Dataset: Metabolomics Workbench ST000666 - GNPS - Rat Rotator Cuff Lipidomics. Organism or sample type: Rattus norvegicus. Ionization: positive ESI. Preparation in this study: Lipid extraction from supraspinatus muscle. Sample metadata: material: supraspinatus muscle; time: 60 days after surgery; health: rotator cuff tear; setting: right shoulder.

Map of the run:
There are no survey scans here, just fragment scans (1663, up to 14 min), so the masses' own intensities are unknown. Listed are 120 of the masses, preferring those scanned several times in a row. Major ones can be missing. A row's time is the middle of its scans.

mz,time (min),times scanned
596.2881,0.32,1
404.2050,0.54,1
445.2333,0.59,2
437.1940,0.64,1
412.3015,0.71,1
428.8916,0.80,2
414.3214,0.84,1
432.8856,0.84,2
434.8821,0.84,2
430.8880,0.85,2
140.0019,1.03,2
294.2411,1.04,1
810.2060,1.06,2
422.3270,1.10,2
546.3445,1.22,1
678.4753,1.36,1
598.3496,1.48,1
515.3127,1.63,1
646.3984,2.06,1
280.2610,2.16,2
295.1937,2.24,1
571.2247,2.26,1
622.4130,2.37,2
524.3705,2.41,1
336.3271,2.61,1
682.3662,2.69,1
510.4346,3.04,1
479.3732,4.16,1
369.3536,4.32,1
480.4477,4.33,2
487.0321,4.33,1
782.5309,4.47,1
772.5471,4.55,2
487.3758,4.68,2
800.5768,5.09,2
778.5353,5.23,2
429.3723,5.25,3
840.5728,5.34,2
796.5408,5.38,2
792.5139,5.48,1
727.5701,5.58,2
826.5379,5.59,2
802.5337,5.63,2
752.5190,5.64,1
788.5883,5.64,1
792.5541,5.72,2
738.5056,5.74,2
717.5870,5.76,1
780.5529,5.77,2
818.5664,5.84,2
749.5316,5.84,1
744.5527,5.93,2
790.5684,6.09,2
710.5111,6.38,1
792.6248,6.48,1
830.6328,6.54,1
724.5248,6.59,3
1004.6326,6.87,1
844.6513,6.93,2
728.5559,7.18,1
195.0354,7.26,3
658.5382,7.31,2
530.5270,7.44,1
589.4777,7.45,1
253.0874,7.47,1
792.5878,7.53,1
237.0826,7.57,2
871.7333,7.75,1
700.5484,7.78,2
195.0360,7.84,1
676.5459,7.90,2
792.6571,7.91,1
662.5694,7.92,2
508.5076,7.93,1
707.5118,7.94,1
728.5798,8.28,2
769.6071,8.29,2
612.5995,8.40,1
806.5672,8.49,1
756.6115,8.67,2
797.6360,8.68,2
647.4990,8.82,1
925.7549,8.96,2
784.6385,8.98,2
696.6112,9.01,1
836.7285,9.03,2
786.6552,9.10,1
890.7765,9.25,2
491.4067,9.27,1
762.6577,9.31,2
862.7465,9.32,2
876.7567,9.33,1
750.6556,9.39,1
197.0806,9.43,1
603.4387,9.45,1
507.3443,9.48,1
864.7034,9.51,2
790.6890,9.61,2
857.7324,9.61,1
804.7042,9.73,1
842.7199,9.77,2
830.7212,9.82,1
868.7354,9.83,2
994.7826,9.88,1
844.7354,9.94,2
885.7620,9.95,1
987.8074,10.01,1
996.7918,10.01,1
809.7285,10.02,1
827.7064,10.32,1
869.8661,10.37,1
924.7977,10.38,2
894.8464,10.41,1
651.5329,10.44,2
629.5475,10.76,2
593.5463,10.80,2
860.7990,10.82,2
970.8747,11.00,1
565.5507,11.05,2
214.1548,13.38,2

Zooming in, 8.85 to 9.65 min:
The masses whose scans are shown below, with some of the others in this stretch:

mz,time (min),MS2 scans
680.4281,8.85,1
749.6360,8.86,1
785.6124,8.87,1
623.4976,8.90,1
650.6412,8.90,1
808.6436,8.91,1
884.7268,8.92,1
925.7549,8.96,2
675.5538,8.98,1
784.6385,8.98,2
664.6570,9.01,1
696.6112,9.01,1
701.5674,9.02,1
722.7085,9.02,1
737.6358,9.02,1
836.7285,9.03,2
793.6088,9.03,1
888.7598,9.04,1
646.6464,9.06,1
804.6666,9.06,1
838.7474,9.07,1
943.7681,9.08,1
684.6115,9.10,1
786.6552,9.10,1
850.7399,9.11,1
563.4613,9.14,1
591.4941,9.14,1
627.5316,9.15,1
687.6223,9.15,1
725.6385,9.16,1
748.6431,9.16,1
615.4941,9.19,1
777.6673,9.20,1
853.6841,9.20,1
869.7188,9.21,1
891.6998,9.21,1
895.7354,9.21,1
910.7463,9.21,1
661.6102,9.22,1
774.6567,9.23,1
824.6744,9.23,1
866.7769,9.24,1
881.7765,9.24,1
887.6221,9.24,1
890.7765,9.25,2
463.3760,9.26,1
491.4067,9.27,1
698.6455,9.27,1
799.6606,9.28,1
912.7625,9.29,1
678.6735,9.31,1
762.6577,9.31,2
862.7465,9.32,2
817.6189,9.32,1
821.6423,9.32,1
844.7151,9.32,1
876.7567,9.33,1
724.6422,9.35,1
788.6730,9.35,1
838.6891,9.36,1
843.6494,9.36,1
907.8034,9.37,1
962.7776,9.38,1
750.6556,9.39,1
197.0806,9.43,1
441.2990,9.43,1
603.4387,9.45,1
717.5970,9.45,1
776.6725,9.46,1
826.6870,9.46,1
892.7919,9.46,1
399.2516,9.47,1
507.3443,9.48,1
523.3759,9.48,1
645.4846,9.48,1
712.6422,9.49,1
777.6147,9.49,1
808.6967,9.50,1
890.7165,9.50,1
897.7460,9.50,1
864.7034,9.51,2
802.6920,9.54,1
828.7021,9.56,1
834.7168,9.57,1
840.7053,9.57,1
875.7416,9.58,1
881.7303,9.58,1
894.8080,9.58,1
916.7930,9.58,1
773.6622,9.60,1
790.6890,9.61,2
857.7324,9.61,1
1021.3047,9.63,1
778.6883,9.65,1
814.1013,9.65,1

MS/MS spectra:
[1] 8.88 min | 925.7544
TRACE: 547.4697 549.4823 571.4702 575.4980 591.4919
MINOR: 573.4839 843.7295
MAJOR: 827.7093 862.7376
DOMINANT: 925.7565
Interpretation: Ion formula probably C57H101N2O7+. Another ion of the same compound would help confirm this.
Annotated peaks:
  m/z 549.4823 C30H65N2O6+
  m/z 575.4980 C32H67N2O6+
  m/z 591.4919 C32H67N2O7+
  m/z 827.7093 C53H95O6+
  m/z 925.7565 C57H101N2O7+ precursor

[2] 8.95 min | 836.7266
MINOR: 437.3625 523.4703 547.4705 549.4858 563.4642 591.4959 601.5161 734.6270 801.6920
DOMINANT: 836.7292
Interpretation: Ion formula probably C51H98NO7+. A better scan would help confirm this.
Annotated peaks:
  m/z 437.3625 C27H49O4+
  m/z 523.4703 C33H63O4+
  m/z 547.4705 C35H63O4+
  m/z 549.4858 C35H65O4+
  m/z 563.4642 C35H63O5+
  m/z 591.4959 C37H67O5+
  m/z 734.6270 C45H84NO6+
  m/z 801.6920 C51H93O6+
  m/z 836.7292 C51H98NO7+ precursor

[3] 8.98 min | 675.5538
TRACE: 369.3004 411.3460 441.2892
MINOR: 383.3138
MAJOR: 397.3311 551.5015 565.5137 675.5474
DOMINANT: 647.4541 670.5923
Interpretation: Ion formula probably C40H76NaO6+. Another ion of the same compound would help confirm this.

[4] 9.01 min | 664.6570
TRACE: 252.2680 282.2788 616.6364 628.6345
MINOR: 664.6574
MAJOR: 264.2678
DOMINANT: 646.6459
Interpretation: [M+H]+ of Cer 18:1;O2/25:0, C43H85NO3 (rule-based lipid annotation). Double-bond positions are not determined.
Annotated peaks:
  m/z 264.2678 C18H34N+
  m/z 282.2788 C18H36NO+
  m/z 646.6459 C43H84NO2+
  m/z 664.6574 C43H86NO3+ precursor

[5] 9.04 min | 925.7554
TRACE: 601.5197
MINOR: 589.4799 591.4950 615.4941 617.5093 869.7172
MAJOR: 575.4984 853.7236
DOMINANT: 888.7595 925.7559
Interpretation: Ion formula probably C60H102NaO5+. Another ion of the same compound would help confirm this.
Annotated peaks:
  m/z 575.4984 C35H68NaO4+
  m/z 601.5197 C39H69O4+
  m/z 617.5093 C37H70NaO5+
  m/z 888.7595 C59H100O5+•
  m/z 925.7559 C60H102NaO5+ precursor

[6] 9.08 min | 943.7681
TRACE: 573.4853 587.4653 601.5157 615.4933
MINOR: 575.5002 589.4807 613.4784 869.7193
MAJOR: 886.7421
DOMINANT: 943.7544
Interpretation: Ion formula probably C60H104NaO6+.

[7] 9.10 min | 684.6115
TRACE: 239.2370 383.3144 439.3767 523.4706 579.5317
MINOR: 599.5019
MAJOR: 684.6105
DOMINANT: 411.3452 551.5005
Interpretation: [M+NH4]+ of TG 38:0, C41H78O6 (rule-based lipid annotation).
Annotated peaks:
  m/z 239.2370 C16H31O+
  m/z 383.3144 C23H43O4+
  m/z 411.3452 C25H47O4+
  m/z 439.3767 C27H51O4+
  m/z 523.4706 C33H63O4+
  m/z 551.5005 C35H67O4+
  m/z 579.5317 C37H71O4+
  m/z 684.6105 C41H82NO6+ precursor

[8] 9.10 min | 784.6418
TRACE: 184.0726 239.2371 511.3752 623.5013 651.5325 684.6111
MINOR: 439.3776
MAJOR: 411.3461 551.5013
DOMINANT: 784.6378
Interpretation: Level 3: TG 46:6 | C49H82O6 | [M+NH4]+.
Annotated peaks:
  m/z 239.2371 C16H31O+
  m/z 411.3461 C25H47O4+
  m/z 439.3776 C27H51O4+
  m/z 511.3752 C33H51O4+
  m/z 551.5013 C35H67O4+
  m/z 623.5013 C41H67O4+
  m/z 651.5325 C43H71O4+
  m/z 684.6111 C41H82NO6+
  m/z 784.6378 C49H86NO6+ precursor

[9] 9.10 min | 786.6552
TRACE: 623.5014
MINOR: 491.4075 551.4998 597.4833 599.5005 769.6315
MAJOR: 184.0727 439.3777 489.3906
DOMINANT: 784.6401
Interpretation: Level 4: C49H88NO6+.
Annotated peaks:
  m/z 439.3777 C27H51O4+
  m/z 489.3906 C31H53O4+
  m/z 491.4075 C31H55O4+
  m/z 551.4998 C35H67O4+
  m/z 599.5005 C39H67O4+
  m/z 769.6315 C49H85O6+

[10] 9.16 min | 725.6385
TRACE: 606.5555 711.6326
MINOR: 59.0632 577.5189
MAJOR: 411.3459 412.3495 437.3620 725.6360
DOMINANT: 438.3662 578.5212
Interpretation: Ion formula probably C43H85N2O6+. Another ion of the same compound would help confirm this.

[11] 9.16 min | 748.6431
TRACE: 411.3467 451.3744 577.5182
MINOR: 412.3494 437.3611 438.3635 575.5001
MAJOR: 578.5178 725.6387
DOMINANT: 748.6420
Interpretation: [M+NH4]+ of TG 43:3, C46H82O6 (rule-based lipid annotation). Sum composition; the individual chains are not resolved.
Annotated peaks:
  m/z 411.3467 C25H47O4+
  m/z 437.3611 C27H49O4+
  m/z 575.5001 C37H67O4+
  m/z 577.5182 C37H69O4+
  m/z 748.6420 C46H86NO6+ precursor

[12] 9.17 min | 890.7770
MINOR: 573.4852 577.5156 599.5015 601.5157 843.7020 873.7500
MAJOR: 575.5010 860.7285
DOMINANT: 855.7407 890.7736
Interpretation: Precursor loses NH3 to 873.7500, H2O + NH3 to 855.7407.

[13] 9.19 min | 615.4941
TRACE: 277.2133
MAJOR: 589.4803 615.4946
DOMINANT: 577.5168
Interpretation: Ion formula probably C37H68NaO5+.

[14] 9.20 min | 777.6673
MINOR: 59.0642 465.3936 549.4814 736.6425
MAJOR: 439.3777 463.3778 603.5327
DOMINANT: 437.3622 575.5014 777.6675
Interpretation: Ion formula probably C47H89N2O6+. Another ion of the same compound would help confirm this.
Annotated peaks:
  m/z 437.3622 C27H49O4+
  m/z 439.3777 C27H51O4+
  m/z 463.3778 C29H51O4+
  m/z 465.3936 C29H53O4+
  m/z 549.4814 C30H65N2O6+
  m/z 736.6425 C45H86NO6+
  m/z 777.6675 C47H89N2O6+ precursor

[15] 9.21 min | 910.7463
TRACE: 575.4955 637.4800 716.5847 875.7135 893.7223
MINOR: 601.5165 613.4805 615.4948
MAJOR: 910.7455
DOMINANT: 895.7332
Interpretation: Ion formula C57H100NO7+; adduct and structure open.

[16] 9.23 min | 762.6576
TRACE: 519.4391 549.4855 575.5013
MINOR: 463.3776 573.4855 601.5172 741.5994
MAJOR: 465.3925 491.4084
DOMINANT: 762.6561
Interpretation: Level 3: TG 44:3 | C47H84O6 | [M+NH4]+.
Annotated peaks:
  m/z 463.3776 C29H51O4+
  m/z 465.3925 C29H53O4+
  m/z 491.4084 C31H55O4+
  m/z 519.4391 C33H59O4+
  m/z 549.4855 C35H65O4+
  m/z 573.4855 C37H65O4+
  m/z 575.5013 C37H67O4+
  m/z 601.5172 C39H69O4+
  m/z 762.6561 C47H88NO6+ precursor

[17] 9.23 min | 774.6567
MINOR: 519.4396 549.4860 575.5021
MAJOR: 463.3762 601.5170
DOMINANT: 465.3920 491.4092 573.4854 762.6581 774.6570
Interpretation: Ion formula C48H88NO6+; adduct and structure open.
Annotated peaks:
  m/z 463.3762 C29H51O4+
  m/z 465.3920 C29H53O4+
  m/z 491.4092 C31H55O4+
  m/z 519.4396 C33H59O4+
  m/z 549.4860 C35H65O4+
  m/z 573.4854 C37H65O4+
  m/z 575.5021 C37H67O4+
  m/z 601.5170 C39H69O4+
  m/z 774.6570 C48H88NO6+ precursor

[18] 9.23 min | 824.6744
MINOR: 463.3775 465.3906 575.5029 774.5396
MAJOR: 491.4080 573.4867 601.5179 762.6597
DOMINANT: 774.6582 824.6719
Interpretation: Ion formula probably C52H90NO6+. Class: Glycerolipids.
Annotated peaks:
  m/z 463.3775 C29H51O4+
  m/z 491.4080 C31H55O4+
  m/z 573.4867 C37H65O4+
  m/z 575.5029 C37H67O4+
  m/z 601.5179 C39H69O4+
  m/z 774.6582 C48H88NO6+
  m/z 824.6719 C52H90NO6+ precursor

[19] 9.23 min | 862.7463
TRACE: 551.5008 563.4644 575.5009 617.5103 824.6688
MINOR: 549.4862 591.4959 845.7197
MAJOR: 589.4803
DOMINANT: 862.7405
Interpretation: Formula only (level 4): C53H96O7, [M+NH4]+.
Annotated peaks:
  m/z 549.4862 C35H65O4+
  m/z 551.5008 C35H67O4+
  m/z 563.4644 C35H63O5+
  m/z 575.5009 C37H67O4+
  m/z 589.4803 C37H65O5+
  m/z 591.4959 C37H67O5+
  m/z 617.5103 C39H69O5+
  m/z 845.7197 C53H97O7+
  m/z 862.7405 C53H100NO7+ precursor

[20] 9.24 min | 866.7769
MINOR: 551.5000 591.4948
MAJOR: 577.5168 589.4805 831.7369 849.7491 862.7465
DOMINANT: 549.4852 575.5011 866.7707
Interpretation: No annotation.

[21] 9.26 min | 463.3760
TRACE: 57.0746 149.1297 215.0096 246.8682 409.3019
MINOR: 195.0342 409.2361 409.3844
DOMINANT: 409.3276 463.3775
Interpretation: Ion formula probably C29H51O4+. A better scan would help confirm this.

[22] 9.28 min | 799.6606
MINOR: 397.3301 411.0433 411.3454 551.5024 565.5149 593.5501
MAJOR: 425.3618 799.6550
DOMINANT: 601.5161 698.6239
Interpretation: Ion formula probably C50H88NO6+. What was isolated is the M+1 isotope of that ion.

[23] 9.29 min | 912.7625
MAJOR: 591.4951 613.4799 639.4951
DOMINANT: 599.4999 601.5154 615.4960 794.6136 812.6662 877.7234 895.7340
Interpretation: Ion formula C57H102NO7+; adduct and structure open. Class: Glycerolipids.
Annotated peaks:
  m/z 591.4951 C37H67O5+
  m/z 599.4999 C39H67O4+
  m/z 601.5154 C39H69O4+
  m/z 613.4799 C39H65O5+
  m/z 615.4960 C39H67O5+
  m/z 639.4951 C41H67O5+
  m/z 812.6662 C55H88O4+•
  m/z 877.7234 C57H97O6+
  m/z 895.7340 C57H99O7+

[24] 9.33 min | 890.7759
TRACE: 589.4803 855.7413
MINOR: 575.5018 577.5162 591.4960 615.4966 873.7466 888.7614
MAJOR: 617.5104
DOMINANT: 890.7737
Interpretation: Ion formula C55H104NO7+; adduct and structure open.
Annotated peaks:
  m/z 575.5018 C37H67O4+
  m/z 577.5162 C37H69O4+
  m/z 589.4803 C37H65O5+
  m/z 591.4960 C37H67O5+
  m/z 617.5104 C39H69O5+
  m/z 855.7413 C55H99O6+
  m/z 890.7737 C55H104NO7+ precursor

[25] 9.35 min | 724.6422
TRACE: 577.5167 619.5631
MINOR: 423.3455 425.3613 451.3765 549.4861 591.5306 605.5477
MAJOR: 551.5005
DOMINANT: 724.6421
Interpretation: triacylglycerol; TG 41:1; C44H82O6; [M+NH4]+. Only the total of carbons and double bonds is known.
Annotated peaks:
  m/z 423.3455 C26H47O4+
  m/z 425.3613 C26H49O4+
  m/z 451.3765 C28H51O4+
  m/z 549.4861 C35H65O4+
  m/z 551.5005 C35H67O4+
  m/z 577.5167 C37H69O4+
  m/z 591.5306 C38H71O4+
  m/z 605.5477 C39H73O4+
  m/z 619.5631 C40H75O4+
  m/z 724.6421 C44H86NO6+ precursor

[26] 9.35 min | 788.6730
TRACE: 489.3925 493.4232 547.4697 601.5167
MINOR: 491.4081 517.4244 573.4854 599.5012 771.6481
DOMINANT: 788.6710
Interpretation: Ion formula C49H90NO6+; adduct and structure open. Class: Glycerolipids.
Annotated peaks:
  m/z 489.3925 C31H53O4+
  m/z 491.4081 C31H55O4+
  m/z 493.4232 C31H57O4+
  m/z 517.4244 C33H57O4+
  m/z 547.4697 C35H63O4+
  m/z 573.4854 C37H65O4+
  m/z 599.5012 C39H67O4+
  m/z 601.5167 C39H69O4+
  m/z 771.6481 C49H87O6+
  m/z 788.6710 C49H90NO6+ precursor

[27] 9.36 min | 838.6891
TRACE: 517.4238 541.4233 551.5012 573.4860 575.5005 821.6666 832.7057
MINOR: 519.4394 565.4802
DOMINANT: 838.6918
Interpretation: [M+NH4]+ of TG 50:7, C53H88O6 (rule-based lipid annotation).
Annotated peaks:
  m/z 517.4238 C33H57O4+
  m/z 519.4394 C33H59O4+
  m/z 541.4233 C35H57O4+
  m/z 551.5012 C35H67O4+
  m/z 565.4802 C35H65O5+
  m/z 573.4860 C37H65O4+
  m/z 575.5005 C37H67O4+
  m/z 821.6666 C53H89O6+
  m/z 838.6918 C53H92NO6+ precursor

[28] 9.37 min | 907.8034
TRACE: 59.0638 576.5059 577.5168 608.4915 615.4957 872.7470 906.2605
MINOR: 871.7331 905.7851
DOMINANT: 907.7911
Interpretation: Ion formula probably C55H107N2O7+. Another ion of the same compound would help confirm this.

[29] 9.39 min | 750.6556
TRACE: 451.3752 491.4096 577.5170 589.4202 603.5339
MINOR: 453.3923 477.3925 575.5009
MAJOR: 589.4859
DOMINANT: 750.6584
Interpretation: Lipid: TG 43:2 (C46H84O6, [M+NH4]+). Only the total of carbons and double bonds is known.
Annotated peaks:
  m/z 451.3752 C28H51O4+
  m/z 453.3923 C28H53O4+
  m/z 477.3925 C30H53O4+
  m/z 491.4096 C31H55O4+
  m/z 575.5009 C37H67O4+
  m/z 577.5170 C37H69O4+
  m/z 603.5339 C39H71O4+
  m/z 750.6584 C46H88NO6+ precursor

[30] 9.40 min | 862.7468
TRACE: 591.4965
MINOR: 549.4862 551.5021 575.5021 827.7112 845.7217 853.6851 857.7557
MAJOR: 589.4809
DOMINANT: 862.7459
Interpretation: C53H100NO7+; most likely C53H96O7 as [M+NH4]+. No structure assigned.
Annotated peaks:
  m/z 549.4862 C35H65O4+
  m/z 551.5021 C35H67O4+
  m/z 575.5021 C37H67O4+
  m/z 589.4809 C37H65O5+
  m/z 591.4965 C37H67O5+
  m/z 827.7112 C53H95O6+
  m/z 845.7217 C53H97O7+
  m/z 862.7459 C53H100NO7+ precursor

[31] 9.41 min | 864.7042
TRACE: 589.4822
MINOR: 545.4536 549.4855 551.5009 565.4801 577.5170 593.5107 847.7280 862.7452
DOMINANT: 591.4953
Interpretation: C55H94NO6+; most likely C55H90O6 as [M+NH4]+. No structure assigned. Class: Glycerolipids. A better scan would help confirm this.
Annotated peaks:
  m/z 545.4536 C35H61O4+
  m/z 549.4855 C35H65O4+
  m/z 551.5009 C35H67O4+
  m/z 565.4801 C35H65O5+
  m/z 577.5170 C37H69O4+
  m/z 589.4822 C37H65O5+
  m/z 591.4953 C37H67O5+
  m/z 593.5107 C37H69O5+

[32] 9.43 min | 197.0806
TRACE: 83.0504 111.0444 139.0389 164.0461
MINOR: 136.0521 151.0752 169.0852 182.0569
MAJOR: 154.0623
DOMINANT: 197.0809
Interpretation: Ion formula C10H13O4+; adduct and structure open.
Annotated peaks:
  m/z 111.0444 C6H7O2+
  m/z 136.0521 C8H8O2+•
  m/z 139.0389 C7H7O3+
  m/z 151.0752 C9H11O2+
  m/z 154.0623 C8H10O3+•
  m/z 164.0461 C9H8O3+•
  m/z 169.0852 C9H13O3+
  m/z 182.0569 C9H10O4+•
  m/z 197.0809 C10H13O4+ precursor

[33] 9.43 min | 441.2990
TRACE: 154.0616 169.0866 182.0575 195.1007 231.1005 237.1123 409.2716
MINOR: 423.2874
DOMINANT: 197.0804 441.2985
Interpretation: Ion formula probably C28H41O4+.
Annotated peaks:
  m/z 169.0866 C9H13O3+
  m/z 195.1007 C11H15O3+
  m/z 197.0804 C10H13O4+
  m/z 231.1005 C14H15O3+
  m/z 237.1123 C13H17O4+
  m/z 409.2716 C27H37O3+
  m/z 423.2874 C28H39O3+
  m/z 441.2985 C28H41O4+ precursor

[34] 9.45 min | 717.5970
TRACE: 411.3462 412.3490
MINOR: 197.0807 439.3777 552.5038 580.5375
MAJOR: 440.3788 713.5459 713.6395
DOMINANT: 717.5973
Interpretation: Ion formula C43H82NaO6+; adduct and structure open. Another ion of the same compound would help confirm this.

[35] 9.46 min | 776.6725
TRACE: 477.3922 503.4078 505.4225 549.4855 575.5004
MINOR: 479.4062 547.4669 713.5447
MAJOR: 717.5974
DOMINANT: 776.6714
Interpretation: Level 3: TG 45:3 | C48H86O6 | [M+NH4]+.
Annotated peaks:
  m/z 477.3922 C30H53O4+
  m/z 479.4062 C30H55O4+
  m/z 503.4078 C32H55O4+
  m/z 505.4225 C32H57O4+
  m/z 549.4855 C35H65O4+
  m/z 575.5004 C37H67O4+
  m/z 776.6714 C48H90NO6+ precursor

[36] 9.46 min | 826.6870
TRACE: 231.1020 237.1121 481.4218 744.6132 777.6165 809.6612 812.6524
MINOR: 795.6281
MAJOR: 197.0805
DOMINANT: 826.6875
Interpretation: Ion formula probably C52H92NO6+.
Annotated peaks:
  m/z 197.0805 C10H13O4+
  m/z 231.1020 C14H15O3+
  m/z 237.1121 C13H17O4+
  m/z 744.6132 C46H82NO6+
  m/z 809.6612 C52H89O6+
  m/z 826.6875 C52H92NO6+ precursor

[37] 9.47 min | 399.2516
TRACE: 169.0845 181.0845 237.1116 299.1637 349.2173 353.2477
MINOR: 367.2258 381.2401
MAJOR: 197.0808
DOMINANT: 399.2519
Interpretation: Ion formula C25H35O4+; adduct and structure open.
Annotated peaks:
  m/z 197.0808 C10H13O4+
  m/z 237.1116 C13H17O4+
  m/z 299.1637 C19H23O3+
  m/z 349.2173 C24H29O2+
  m/z 353.2477 C24H33O2+
  m/z 367.2258 C24H31O3+
  m/z 381.2401 C25H33O3+
  m/z 399.2519 C25H35O4+ precursor

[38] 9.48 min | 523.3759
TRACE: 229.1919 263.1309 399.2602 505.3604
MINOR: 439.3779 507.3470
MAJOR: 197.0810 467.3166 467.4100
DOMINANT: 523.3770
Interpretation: Precursor loses C4H8 to 467.3166.

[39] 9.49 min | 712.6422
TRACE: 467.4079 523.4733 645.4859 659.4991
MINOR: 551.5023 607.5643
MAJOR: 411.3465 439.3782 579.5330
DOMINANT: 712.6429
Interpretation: Lipid: TG 40:0 (C43H82O6, [M+NH4]+).
Annotated peaks:
  m/z 411.3465 C25H47O4+
  m/z 439.3782 C27H51O4+
  m/z 551.5023 C35H67O4+
  m/z 579.5330 C37H71O4+
  m/z 607.5643 C39H75O4+
  m/z 712.6429 C43H86NO6+ precursor

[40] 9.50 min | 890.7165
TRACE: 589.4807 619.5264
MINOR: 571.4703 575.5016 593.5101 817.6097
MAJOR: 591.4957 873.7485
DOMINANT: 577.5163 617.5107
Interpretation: Ion formula probably C57H96NO6+.
Annotated peaks:
  m/z 571.4703 C37H63O4+
  m/z 575.5016 C37H67O4+
  m/z 577.5163 C37H69O4+
  m/z 589.4807 C37H65O5+
  m/z 591.4957 C37H67O5+
  m/z 593.5101 C37H69O5+
  m/z 617.5107 C39H69O5+
  m/z 619.5264 C39H71O5+

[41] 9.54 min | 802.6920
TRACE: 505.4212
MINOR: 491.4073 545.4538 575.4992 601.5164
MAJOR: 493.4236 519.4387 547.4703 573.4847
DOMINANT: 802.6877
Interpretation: triacylglycerol; TG 47:4; C50H88O6; [M+NH4]+.
Annotated peaks:
  m/z 491.4073 C31H55O4+
  m/z 493.4236 C31H57O4+
  m/z 519.4387 C33H59O4+
  m/z 545.4538 C35H61O4+
  m/z 547.4703 C35H63O4+
  m/z 573.4847 C37H65O4+
  m/z 601.5164 C39H69O4+
  m/z 802.6877 C50H92NO6+ precursor

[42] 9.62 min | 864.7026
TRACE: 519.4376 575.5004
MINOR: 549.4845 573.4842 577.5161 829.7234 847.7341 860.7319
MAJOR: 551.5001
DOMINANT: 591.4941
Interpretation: Ion formula C53H95NNaO6+; adduct and structure open. Another ion of the same compound would help confirm this.
Annotated peaks:
  m/z 591.4941 C35H68NaO5+

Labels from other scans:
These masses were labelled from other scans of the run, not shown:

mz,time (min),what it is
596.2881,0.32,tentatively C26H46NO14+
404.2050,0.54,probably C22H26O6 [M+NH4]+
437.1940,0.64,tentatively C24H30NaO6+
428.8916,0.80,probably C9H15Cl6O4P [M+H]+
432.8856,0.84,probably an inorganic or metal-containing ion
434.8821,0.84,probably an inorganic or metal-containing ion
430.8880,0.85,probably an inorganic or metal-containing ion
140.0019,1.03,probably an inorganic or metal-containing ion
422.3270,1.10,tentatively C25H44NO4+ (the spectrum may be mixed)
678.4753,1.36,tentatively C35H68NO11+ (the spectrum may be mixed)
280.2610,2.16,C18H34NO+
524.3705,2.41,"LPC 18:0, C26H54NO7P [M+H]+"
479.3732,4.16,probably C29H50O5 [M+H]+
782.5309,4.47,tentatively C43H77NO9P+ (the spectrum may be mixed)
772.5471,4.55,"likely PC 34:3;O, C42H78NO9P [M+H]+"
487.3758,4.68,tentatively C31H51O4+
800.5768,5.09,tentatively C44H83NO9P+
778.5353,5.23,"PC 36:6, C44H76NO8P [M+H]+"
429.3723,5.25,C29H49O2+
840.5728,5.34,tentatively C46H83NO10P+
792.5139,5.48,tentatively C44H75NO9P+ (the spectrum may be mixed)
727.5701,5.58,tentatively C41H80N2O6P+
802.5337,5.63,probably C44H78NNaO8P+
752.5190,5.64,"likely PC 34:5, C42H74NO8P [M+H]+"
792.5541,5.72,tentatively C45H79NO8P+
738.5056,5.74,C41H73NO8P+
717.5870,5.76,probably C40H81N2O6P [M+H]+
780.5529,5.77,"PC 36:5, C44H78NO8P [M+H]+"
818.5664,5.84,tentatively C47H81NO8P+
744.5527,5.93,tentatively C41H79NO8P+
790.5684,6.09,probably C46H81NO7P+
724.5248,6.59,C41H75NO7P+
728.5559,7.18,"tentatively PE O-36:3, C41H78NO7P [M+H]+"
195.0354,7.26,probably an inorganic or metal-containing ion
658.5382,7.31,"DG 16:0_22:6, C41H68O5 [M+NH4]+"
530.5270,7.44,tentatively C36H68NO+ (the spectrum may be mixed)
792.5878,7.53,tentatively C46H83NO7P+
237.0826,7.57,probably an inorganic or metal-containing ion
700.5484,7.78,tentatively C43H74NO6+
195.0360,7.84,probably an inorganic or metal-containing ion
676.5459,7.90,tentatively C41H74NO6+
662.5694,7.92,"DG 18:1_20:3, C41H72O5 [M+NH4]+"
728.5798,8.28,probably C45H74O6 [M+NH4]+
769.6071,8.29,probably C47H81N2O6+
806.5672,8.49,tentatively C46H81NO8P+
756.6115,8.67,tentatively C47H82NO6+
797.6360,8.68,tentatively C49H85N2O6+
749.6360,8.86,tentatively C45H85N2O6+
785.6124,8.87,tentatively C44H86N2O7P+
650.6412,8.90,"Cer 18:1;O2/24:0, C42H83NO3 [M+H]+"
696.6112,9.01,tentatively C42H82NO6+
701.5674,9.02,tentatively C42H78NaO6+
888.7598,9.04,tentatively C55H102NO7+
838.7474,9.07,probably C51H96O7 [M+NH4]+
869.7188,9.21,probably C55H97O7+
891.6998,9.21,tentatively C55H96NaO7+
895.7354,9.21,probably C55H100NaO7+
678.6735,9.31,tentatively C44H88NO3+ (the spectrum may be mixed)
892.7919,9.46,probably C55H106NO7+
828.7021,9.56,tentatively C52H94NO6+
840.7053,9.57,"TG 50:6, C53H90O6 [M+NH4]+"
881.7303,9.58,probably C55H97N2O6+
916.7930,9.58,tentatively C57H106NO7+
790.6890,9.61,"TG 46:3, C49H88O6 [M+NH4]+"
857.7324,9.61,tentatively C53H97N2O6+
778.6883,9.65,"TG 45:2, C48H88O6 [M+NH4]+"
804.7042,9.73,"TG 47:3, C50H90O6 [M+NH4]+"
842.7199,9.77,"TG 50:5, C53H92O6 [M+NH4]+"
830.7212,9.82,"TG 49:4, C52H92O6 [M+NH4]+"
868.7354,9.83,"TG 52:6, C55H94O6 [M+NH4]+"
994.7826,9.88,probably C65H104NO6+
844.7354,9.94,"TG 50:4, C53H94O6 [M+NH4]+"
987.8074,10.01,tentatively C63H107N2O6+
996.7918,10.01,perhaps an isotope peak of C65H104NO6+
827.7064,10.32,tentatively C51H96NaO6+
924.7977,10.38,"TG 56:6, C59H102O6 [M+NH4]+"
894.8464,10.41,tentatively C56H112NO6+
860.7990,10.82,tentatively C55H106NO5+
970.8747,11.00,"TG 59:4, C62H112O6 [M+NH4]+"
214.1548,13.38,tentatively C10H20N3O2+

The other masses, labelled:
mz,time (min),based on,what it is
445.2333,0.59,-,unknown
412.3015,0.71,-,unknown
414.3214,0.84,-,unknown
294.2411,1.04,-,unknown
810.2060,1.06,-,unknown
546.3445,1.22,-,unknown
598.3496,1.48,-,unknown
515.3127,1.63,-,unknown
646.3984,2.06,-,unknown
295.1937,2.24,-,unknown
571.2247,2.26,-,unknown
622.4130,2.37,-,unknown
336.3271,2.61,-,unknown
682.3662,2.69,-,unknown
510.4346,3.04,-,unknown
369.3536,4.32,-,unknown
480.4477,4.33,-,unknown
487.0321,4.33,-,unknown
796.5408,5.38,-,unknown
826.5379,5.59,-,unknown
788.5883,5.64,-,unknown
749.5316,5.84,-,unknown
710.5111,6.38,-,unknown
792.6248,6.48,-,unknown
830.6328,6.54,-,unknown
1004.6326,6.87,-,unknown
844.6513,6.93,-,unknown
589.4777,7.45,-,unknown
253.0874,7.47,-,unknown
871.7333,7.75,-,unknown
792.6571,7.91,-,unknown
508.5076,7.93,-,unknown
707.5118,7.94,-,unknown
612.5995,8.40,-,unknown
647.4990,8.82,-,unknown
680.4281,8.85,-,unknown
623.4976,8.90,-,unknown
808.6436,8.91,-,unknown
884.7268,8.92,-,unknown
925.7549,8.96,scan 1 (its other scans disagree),tentatively C57H101N2O7+
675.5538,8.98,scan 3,tentatively C40H76NaO6+
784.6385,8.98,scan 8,"TG 46:6, C49H82O6 [M+NH4]+"
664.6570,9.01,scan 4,"Cer 18:1;O2/25:0, C43H85NO3 [M+H]+"
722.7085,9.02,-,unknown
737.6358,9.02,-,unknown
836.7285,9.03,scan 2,tentatively C51H98NO7+
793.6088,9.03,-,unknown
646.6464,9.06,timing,probably [M+H-H2O]+ of the molecule that gives 664.6570 (Cer 18:1;O2/25:0)
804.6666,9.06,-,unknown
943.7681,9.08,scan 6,tentatively C60H104NaO6+
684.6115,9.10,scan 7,"TG 38:0, C41H78O6 [M+NH4]+"
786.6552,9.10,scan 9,C49H88NO6+
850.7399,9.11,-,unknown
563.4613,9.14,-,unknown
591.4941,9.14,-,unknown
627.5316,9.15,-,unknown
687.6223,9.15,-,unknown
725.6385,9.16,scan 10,tentatively C43H85N2O6+
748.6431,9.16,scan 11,"TG 43:3, C46H82O6 [M+NH4]+"
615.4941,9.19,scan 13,tentatively C37H68NaO5+
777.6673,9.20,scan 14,tentatively C47H89N2O6+
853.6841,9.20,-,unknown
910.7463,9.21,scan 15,probably C57H100NO7+
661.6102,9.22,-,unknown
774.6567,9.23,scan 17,C48H88NO6+
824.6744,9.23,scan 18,tentatively C52H90NO6+
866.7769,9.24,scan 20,unknown
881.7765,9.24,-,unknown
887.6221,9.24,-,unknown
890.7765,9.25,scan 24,C55H104NO7+
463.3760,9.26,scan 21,tentatively C29H51O4+
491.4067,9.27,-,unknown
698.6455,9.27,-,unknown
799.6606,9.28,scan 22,perhaps an isotope peak of C50H88NO6+
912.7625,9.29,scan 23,C57H102NO7+
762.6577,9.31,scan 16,"TG 44:3, C47H84O6 [M+NH4]+"
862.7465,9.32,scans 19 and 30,probably C53H96O7 [M+NH4]+
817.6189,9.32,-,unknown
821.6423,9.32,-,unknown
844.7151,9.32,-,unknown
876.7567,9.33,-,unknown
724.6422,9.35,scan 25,"TG 41:1, C44H82O6 [M+NH4]+"
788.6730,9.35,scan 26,C49H90NO6+
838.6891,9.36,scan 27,"TG 50:7, C53H88O6 [M+NH4]+"
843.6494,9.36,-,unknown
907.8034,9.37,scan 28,tentatively C55H107N2O7+
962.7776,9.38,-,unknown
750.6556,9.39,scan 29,"TG 43:2, C46H84O6 [M+NH4]+"
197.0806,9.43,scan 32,C10H13O4+
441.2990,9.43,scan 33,tentatively C28H41O4+
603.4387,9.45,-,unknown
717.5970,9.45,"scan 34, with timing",probably [M+Na]+ of the molecule that gives 712.6422 (TG 40:0)
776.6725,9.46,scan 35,"TG 45:3, C48H86O6 [M+NH4]+"
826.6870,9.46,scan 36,tentatively C52H92NO6+
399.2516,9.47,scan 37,C25H35O4+
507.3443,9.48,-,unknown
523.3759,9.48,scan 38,unknown
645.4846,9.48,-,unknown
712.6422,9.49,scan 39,"TG 40:0, C43H82O6 [M+NH4]+"
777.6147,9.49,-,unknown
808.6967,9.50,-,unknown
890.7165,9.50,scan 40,tentatively C57H96NO6+
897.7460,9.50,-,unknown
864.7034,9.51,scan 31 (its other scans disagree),probably C55H90O6 [M+NH4]+
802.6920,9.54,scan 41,"TG 47:4, C50H88O6 [M+NH4]+"
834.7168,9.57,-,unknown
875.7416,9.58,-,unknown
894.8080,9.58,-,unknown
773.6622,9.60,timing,probably [M+H]+ of the molecule that gives 790.6890 (TG 46:3)
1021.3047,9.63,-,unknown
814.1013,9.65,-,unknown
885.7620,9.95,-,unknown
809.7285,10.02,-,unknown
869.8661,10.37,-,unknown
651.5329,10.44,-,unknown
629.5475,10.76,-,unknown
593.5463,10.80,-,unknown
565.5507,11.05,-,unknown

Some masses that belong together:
- At 9.01 min, 2 masses probably come from one molecule, Cer 18:1;O2/25:0 (C43H85NO3): 664.6570 [M+H]+ and 646.6464 [M+H-H2O]+.
- At 9.49 min, 2 masses probably come from one molecule, TG 40:0 (C43H82O6): 712.6422 [M+NH4]+ and 717.5970 [M+Na]+.
- At 9.61 min, 2 masses probably come from one molecule, TG 46:3 (C49H88O6): 790.6890 [M+NH4]+ and 773.6622 [M+H]+.